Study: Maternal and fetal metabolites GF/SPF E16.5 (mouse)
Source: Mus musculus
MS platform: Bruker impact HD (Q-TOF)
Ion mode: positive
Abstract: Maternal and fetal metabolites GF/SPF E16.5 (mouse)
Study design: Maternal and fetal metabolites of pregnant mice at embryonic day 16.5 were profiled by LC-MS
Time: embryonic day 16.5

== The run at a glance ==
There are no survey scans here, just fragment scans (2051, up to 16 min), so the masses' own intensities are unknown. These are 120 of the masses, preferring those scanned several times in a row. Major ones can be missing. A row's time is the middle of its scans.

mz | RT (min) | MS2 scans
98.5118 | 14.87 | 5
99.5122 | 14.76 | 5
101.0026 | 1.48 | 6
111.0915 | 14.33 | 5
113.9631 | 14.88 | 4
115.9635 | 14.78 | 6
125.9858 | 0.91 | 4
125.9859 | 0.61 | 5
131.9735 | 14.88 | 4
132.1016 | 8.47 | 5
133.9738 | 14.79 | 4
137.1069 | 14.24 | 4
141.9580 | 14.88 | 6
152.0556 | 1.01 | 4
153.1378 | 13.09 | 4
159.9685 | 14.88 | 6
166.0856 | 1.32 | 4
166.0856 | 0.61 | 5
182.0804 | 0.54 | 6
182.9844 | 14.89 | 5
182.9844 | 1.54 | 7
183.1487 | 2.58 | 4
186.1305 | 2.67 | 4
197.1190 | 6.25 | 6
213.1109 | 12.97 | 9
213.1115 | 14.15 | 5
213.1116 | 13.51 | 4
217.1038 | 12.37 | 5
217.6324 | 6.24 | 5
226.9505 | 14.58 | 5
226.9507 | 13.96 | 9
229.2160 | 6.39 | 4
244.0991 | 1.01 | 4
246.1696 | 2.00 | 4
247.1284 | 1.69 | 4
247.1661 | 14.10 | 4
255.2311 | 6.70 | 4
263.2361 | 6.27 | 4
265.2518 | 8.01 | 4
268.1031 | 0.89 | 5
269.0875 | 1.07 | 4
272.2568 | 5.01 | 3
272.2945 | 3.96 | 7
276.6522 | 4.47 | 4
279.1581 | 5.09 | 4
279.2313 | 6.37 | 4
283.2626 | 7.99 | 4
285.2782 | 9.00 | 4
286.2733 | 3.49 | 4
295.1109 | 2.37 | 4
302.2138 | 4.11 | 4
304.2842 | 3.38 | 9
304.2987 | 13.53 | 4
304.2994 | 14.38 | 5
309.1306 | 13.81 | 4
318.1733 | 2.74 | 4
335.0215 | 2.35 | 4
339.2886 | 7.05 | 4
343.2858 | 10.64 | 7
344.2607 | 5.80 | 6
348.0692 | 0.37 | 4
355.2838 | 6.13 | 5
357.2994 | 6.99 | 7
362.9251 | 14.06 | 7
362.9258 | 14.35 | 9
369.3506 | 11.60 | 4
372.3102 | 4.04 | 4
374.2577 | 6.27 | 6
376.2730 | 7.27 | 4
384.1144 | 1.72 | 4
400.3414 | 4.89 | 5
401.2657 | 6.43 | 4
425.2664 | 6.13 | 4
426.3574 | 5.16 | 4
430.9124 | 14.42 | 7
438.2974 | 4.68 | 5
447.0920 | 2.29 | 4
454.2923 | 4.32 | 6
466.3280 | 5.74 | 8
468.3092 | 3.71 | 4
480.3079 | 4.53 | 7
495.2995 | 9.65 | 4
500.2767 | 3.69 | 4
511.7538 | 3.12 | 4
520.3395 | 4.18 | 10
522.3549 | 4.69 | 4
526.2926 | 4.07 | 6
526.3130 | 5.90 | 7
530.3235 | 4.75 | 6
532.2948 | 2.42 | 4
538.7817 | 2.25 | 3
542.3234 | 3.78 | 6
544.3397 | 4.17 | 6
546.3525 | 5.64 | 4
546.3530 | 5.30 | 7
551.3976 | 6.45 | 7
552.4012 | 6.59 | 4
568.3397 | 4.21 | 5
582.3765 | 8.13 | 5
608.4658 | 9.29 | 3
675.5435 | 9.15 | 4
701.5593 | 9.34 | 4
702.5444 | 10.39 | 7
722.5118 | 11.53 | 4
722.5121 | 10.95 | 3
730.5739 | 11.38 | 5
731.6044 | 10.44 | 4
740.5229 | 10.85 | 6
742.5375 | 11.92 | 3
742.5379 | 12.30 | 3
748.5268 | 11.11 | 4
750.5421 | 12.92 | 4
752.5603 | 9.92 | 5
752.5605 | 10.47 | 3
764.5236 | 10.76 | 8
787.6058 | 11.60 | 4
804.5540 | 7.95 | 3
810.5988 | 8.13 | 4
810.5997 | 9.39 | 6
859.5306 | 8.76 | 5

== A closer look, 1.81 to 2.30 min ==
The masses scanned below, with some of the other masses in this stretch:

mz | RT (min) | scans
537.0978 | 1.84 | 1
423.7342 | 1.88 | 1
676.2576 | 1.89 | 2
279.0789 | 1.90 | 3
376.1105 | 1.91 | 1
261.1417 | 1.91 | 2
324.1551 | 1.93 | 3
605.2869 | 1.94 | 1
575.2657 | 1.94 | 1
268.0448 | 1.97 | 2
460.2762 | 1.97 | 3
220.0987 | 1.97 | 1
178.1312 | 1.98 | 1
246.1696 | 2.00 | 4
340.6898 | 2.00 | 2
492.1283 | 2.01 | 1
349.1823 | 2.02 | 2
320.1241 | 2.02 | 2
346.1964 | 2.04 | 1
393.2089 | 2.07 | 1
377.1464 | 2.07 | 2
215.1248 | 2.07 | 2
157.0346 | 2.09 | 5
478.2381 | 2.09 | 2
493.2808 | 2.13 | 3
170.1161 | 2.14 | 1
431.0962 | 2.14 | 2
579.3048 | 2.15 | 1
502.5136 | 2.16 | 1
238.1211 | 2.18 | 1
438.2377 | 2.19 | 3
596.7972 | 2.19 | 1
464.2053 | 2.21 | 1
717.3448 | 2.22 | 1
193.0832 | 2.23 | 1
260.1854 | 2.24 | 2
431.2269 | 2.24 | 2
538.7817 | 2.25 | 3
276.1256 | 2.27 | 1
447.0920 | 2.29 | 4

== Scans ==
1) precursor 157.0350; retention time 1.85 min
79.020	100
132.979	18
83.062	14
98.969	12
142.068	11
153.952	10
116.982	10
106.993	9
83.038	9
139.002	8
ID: Ion formula probably C4H13O2S2+. This spectrum alone may not be enough to confirm it.
Peaks:
- 79.020 C2H7OS+ (loss of C2H6OS)

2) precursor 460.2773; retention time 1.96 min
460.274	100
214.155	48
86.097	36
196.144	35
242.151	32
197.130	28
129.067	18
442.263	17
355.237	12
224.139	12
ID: C20H38N5O7+; most likely C20H37N5O7 as [M+H]+. No structure assigned.
Peaks:
- 86.097 C5H12N+
- 196.144 C10H18N3O+
- 214.155 C10H20N3O2+
- 224.139 C11H18N3O2+
- 442.263 C20H36N5O6+ (loss of H2O)
- 460.274 C20H38N5O7+ (precursor)

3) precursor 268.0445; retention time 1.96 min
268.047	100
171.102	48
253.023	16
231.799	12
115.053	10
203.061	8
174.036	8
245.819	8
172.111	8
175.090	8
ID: Formula: undetermined. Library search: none.

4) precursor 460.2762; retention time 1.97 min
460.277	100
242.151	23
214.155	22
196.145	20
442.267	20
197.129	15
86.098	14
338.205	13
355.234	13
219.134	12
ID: C20H38N5O7+; most likely C20H37N5O7 as [M+H]+. No structure assigned.
Peaks:
- 196.145 C10H18N3O+
- 197.129 C10H17N2O2+
- 214.155 C10H20N3O2+
- 219.134 C9H19N2O4+
- 338.205 C17H28N3O4+
- 355.234 C17H31N4O4+
- 442.267 C20H36N5O6+ (loss of H2O)
- 460.277 C20H38N5O7+ (precursor)

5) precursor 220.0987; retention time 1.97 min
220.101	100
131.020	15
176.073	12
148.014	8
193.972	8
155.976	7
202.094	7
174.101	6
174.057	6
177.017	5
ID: Precursor loses C2H6O to 174.057. Formula: undetermined. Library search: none.

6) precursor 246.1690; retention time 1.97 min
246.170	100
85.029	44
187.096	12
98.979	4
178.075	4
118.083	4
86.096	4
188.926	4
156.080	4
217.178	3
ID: The ion is C12H24NO4+.
Peaks:
- 85.029 C4H5O2+
- 86.096 C5H12N+
- 187.096 C9H15O4+ (loss of C3H9N)
- 246.170 C12H24NO4+ (precursor)

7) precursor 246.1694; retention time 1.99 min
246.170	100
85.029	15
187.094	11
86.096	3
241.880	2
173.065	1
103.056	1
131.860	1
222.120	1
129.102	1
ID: The ion is C12H24NO4+.
Peaks:
- 85.029 C4H5O2+
- 86.096 C5H12N+
- 246.170 C12H24NO4+ (precursor)

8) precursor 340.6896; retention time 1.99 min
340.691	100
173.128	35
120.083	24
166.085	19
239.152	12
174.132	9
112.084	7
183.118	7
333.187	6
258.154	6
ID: Formula: undetermined. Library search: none.

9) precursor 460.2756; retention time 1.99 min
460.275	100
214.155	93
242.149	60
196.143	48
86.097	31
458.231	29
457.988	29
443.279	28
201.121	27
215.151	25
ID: C20H38N5O7+; most likely C20H37N5O7 as [M+H]+. No structure assigned. A better scan would help confirm this.
Peaks:
- 86.097 C5H12N+
- 196.143 C10H18N3O+
- 242.149 C11H20N3O3+
- 460.275 C20H38N5O7+ (precursor)

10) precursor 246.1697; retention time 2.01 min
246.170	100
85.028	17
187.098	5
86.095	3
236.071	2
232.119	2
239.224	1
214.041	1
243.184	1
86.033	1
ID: The ion is C12H24NO4+.
Peaks:
- 85.028 C4H5O2+
- 246.170 C12H24NO4+ (precursor)

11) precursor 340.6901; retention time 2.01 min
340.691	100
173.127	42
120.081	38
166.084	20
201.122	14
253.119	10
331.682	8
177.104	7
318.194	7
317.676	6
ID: Fragments with one fitting formula: 120.081 C8H10N+. Often a marker: 120.081 (phenylalanine immonium); isomers are possible. Formula: undetermined. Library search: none.

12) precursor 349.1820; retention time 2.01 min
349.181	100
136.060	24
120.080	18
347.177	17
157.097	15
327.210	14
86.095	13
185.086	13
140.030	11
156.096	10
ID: Fragments with one fitting formula: 120.080 C8H10N+, 86.095 C5H12N+. Often a marker: 120.080 (phenylalanine immonium), 86.095 (leucine or isoleucine immonium); isomers are possible. Formula: undetermined. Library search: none.

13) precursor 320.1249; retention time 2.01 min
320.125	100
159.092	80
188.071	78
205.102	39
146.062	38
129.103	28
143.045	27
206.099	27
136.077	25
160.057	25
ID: Ion formula probably C15H18N3O5+.

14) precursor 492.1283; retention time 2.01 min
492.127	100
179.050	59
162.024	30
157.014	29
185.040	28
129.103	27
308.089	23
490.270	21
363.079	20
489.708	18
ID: Formula: undetermined. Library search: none.

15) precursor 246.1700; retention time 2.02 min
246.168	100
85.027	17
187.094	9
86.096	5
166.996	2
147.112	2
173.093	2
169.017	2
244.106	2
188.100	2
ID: The ion is C12H24NO4+.
Peaks:
- 85.027 C4H5O2+
- 86.096 C5H12N+
- 187.094 C9H15O4+ (loss of C3H9N)
- 246.168 C12H24NO4+ (precursor)

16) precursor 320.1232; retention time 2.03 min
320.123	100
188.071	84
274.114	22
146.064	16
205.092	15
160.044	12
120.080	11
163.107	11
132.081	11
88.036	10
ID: [M+H]+ of C15H17N3O5; a weak lead is NC(=O)CC(NC(Cc1c[nH]c2ccccc12)C(=O)O)C(=O)O or something close to it.

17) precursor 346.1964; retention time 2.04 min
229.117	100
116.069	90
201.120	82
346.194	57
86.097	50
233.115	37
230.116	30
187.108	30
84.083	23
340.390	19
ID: Fragments with one fitting formula: 116.069 C5H10NO2+, 86.097 C5H12N+. Often a marker: 86.097 (leucine or isoleucine immonium); isomers are possible. Formula: undetermined. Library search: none.

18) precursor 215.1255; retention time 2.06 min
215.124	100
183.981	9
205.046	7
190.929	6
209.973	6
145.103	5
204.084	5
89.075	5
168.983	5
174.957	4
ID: Formula: undetermined. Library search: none.

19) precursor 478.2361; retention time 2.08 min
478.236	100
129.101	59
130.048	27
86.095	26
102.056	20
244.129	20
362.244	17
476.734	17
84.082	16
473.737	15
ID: Fragments with one fitting formula: 86.095 C5H12N+. Often a marker: 86.095 (leucine or isoleucine immonium); isomers are possible. Formula: undetermined. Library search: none.

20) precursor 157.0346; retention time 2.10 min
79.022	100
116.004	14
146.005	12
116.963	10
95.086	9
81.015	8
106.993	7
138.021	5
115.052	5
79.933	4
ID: Ion formula probably C4H13O2S2+. This spectrum alone may not be enough to confirm it.

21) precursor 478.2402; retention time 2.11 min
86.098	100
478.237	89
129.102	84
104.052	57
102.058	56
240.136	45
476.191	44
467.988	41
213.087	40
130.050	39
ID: Fragments with one fitting formula: 130.050 C5H8NO3+. Formula: undetermined. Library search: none.

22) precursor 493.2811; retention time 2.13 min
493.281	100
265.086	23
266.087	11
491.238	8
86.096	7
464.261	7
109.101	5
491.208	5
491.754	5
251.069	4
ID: Fragments with one fitting formula: 109.101 C8H13+, 86.096 C5H12N+. Often a marker: 86.096 (leucine or isoleucine immonium); isomers are possible. Formula: undetermined. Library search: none.

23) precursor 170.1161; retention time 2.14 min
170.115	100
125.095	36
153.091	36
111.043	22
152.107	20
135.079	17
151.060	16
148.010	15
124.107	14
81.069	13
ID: Precursor loses H2O + NH3 to 135.079, CH3NO to 125.095, C3H9N to 111.043. Ranked ion formulas (unconfirmed): C9H16NO2+ 0.91. If C9H16NO2+: fragments: 153.091 C9H13O2+, 152.107 C9H14NO+, 135.079 C9H11O+, 125.095 C8H13O+, 111.043 C6H7O2+, 81.069 C6H9+. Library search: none.

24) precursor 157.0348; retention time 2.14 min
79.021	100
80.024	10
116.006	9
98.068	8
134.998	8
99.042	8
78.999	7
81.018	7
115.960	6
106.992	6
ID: Ion formula probably C4H13O2S2+. This spectrum alone may not be enough to confirm it.
Peaks:
- 79.021 C2H7OS+ (loss of C2H6OS)

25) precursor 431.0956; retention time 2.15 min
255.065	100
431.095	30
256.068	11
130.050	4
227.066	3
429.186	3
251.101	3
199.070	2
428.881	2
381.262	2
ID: Precursor loses C6H8O6 to 255.065. Ranked ion formulas (unconfirmed): C15H20N4O9P+ 0.10. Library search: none.

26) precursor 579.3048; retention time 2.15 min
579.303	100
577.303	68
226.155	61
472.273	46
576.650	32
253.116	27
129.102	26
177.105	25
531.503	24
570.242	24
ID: Formula: undetermined. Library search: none.

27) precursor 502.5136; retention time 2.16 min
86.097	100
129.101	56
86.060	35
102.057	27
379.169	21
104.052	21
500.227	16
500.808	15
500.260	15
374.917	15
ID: Fragments with one fitting formula: 86.097 C5H12N+, 86.060 C4H8NO+. Often a marker: 86.097 (leucine or isoleucine immonium); isomers are possible. Formula: undetermined. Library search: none.

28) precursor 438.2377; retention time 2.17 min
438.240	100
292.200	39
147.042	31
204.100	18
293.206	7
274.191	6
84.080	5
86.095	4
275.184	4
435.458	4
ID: [M+H]+ of C25H31N3O4, probably Dicoumaroyl Spermidine, O=C(C=Cc1ccc(O)cc1)NCCCCNCCCNC(=O)C=Cc1ccc(O)cc1.
Peaks:
- 84.080 C5H10N+
- 86.095 C5H12N+
- 204.100 C12H14NO2+
- 274.191 C16H24N3O+
- 292.200 C16H26N3O2+
- 438.240 C25H32N3O4+ (precursor)
Chance of each structure for C25H31N3O4 [M+H]+:
- Dicoumaroyl Spermidine, O=C(C=Cc1ccc(O)cc1)NCCCCNCCCNC(=O)C=Cc1ccc(O)cc1: 82%
- other: 18%

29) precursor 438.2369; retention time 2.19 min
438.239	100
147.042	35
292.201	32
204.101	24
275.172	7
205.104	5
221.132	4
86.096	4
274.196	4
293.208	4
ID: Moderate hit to Dicoumaroyl Spermidine, O=C(C=Cc1ccc(O)cc1)NCCCCNCCCNC(=O)C=Cc1ccc(O)cc1; C25H31N3O4 as [M+H]+. The formula is firmer than the structure. Compound class: Benzenoids > Benzene and substituted derivatives.
Peaks:
- 204.101 C12H14NO2+
- 275.172 C16H23N2O2+
- 292.201 C16H26N3O2+
- 438.239 C25H32N3O4+ (precursor)

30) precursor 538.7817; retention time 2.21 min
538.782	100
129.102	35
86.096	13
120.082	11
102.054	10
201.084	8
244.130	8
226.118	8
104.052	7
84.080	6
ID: Fragments with one fitting formula: 120.082 C8H10N+, 102.054 C4H8NO2+, 86.096 C5H12N+, 84.080 C5H10N+. Often a marker: 120.082 (phenylalanine immonium), 86.096 (leucine or isoleucine immonium), 84.080 (lysine or pipecolate immonium); isomers are possible. Formula: undetermined. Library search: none.

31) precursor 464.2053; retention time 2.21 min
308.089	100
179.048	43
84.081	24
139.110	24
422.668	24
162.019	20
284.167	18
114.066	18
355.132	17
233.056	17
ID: [M+H]+ of C19H33N3O8S; a weak lead is 4-hydroxynonenal glutathione, CCCCCC(O)C(CC=O)SCC(NC(=O)CCC(N)C(=O)O)C(=O)NCC(=O)O or something close to it.
Peaks:
- 84.081 C5H10N+
- 114.066 C4H8N3O+
- 233.056 C11H9N2O4+
- 284.167 C15H26NO2S+
- 308.089 C10H18N3O6S+
- 355.132 C16H23N2O5S+

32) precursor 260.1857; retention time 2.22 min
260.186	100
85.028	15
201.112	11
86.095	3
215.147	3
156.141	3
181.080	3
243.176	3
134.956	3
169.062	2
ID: The ion is C13H26NO4+.

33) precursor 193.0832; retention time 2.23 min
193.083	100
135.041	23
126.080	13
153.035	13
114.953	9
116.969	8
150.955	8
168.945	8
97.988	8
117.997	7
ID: Ion formula probably C9H14NaO3+. This ion alone may not settle the call.

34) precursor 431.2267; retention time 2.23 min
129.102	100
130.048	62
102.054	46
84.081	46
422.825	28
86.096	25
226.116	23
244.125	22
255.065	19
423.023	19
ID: Fragments with one fitting formula: 102.054 C4H8NO2+, 86.096 C5H12N+, 84.081 C5H10N+. Often a marker: 86.096 (leucine or isoleucine immonium), 84.081 (lysine or pipecolate immonium); isomers are possible. Formula: undetermined. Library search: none.

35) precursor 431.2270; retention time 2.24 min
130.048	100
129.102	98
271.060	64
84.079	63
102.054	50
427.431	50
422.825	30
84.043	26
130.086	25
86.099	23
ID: Fragments with one fitting formula: 102.054 C4H8NO2+, 84.079 C5H10N+. Often a marker: 84.079 (lysine or pipecolate immonium); isomers are possible. Formula: undetermined. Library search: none.

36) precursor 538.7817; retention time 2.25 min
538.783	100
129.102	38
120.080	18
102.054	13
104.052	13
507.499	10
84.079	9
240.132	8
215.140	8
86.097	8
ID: Fragments with one fitting formula: 120.080 C8H10N+, 102.054 C4H8NO2+, 86.097 C5H12N+, 84.079 C5H10N+. Often a marker: 120.080 (phenylalanine immonium), 86.097 (leucine or isoleucine immonium), 84.079 (lysine or pipecolate immonium); isomers are possible. Formula: undetermined. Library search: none.

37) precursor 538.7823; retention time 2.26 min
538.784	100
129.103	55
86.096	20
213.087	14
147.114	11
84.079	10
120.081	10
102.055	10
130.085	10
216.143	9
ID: Fragments with one fitting formula: 120.081 C8H10N+, 102.055 C4H8NO2+, 86.096 C5H12N+, 84.079 C5H10N+. Often a marker: 120.081 (phenylalanine immonium), 86.096 (leucine or isoleucine immonium), 84.079 (lysine or pipecolate immonium); isomers are possible. Formula: undetermined. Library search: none.

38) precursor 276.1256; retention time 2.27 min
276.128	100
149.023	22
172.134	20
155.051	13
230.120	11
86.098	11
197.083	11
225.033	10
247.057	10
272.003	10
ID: Precursor loses CH2O2 to 230.120. Ranked ion formulas (unconfirmed): C12H22NO4S+ 0.61. The first would be C12H21NO4S as [M+H]+. If C12H22NO4S+: fragments: 230.120 C11H20NO2S+, 197.083 C7H17O4S+, 172.134 C9H18NO2+, 155.051 C8H11OS+, 149.023 C8H5O3+. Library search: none.

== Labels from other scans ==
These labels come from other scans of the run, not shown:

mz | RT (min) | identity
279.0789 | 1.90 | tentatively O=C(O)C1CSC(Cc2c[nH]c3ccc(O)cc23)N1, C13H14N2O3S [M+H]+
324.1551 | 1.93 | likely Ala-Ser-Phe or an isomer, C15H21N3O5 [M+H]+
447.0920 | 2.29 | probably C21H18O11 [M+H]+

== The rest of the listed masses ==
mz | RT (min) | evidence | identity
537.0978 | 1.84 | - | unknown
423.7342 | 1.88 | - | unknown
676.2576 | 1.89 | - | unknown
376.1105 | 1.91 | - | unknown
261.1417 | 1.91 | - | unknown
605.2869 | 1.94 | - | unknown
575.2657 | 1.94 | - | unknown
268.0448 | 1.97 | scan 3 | unknown
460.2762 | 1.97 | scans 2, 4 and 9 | probably C20H37N5O7 [M+H]+
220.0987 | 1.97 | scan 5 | unknown
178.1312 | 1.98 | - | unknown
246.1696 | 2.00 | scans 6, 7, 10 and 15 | C12H24NO4+
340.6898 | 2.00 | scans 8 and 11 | unknown
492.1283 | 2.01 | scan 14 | unknown
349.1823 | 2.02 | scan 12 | unknown
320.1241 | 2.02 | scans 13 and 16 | tentatively NC(=O)CC(NC(Cc1c[nH]c2ccccc12)C(=O)O)C(=O)O or an isomer, C15H17N3O5 [M+H]+
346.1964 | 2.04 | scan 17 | unknown
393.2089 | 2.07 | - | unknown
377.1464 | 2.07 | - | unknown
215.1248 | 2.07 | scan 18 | unknown
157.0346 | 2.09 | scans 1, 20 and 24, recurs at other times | tentatively C4H13O2S2+ (perhaps background, or a peak's tail)
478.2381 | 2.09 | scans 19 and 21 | unknown
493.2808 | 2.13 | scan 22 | unknown
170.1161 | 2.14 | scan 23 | unknown
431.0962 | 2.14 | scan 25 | unknown
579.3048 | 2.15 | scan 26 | unknown
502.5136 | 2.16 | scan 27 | unknown
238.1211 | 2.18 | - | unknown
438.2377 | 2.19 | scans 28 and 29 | likely Dicoumaroyl Spermidine, C25H31N3O4 [M+H]+
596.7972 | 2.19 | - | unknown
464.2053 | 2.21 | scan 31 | tentatively 4-hydroxynonenal glutathione or an isomer, C19H33N3O8S [M+H]+
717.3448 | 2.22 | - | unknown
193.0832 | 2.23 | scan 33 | tentatively C9H14NaO3+
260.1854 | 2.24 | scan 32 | probably C13H26NO4+
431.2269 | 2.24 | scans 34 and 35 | unknown
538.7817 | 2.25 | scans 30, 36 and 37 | unknown
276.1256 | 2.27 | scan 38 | unknown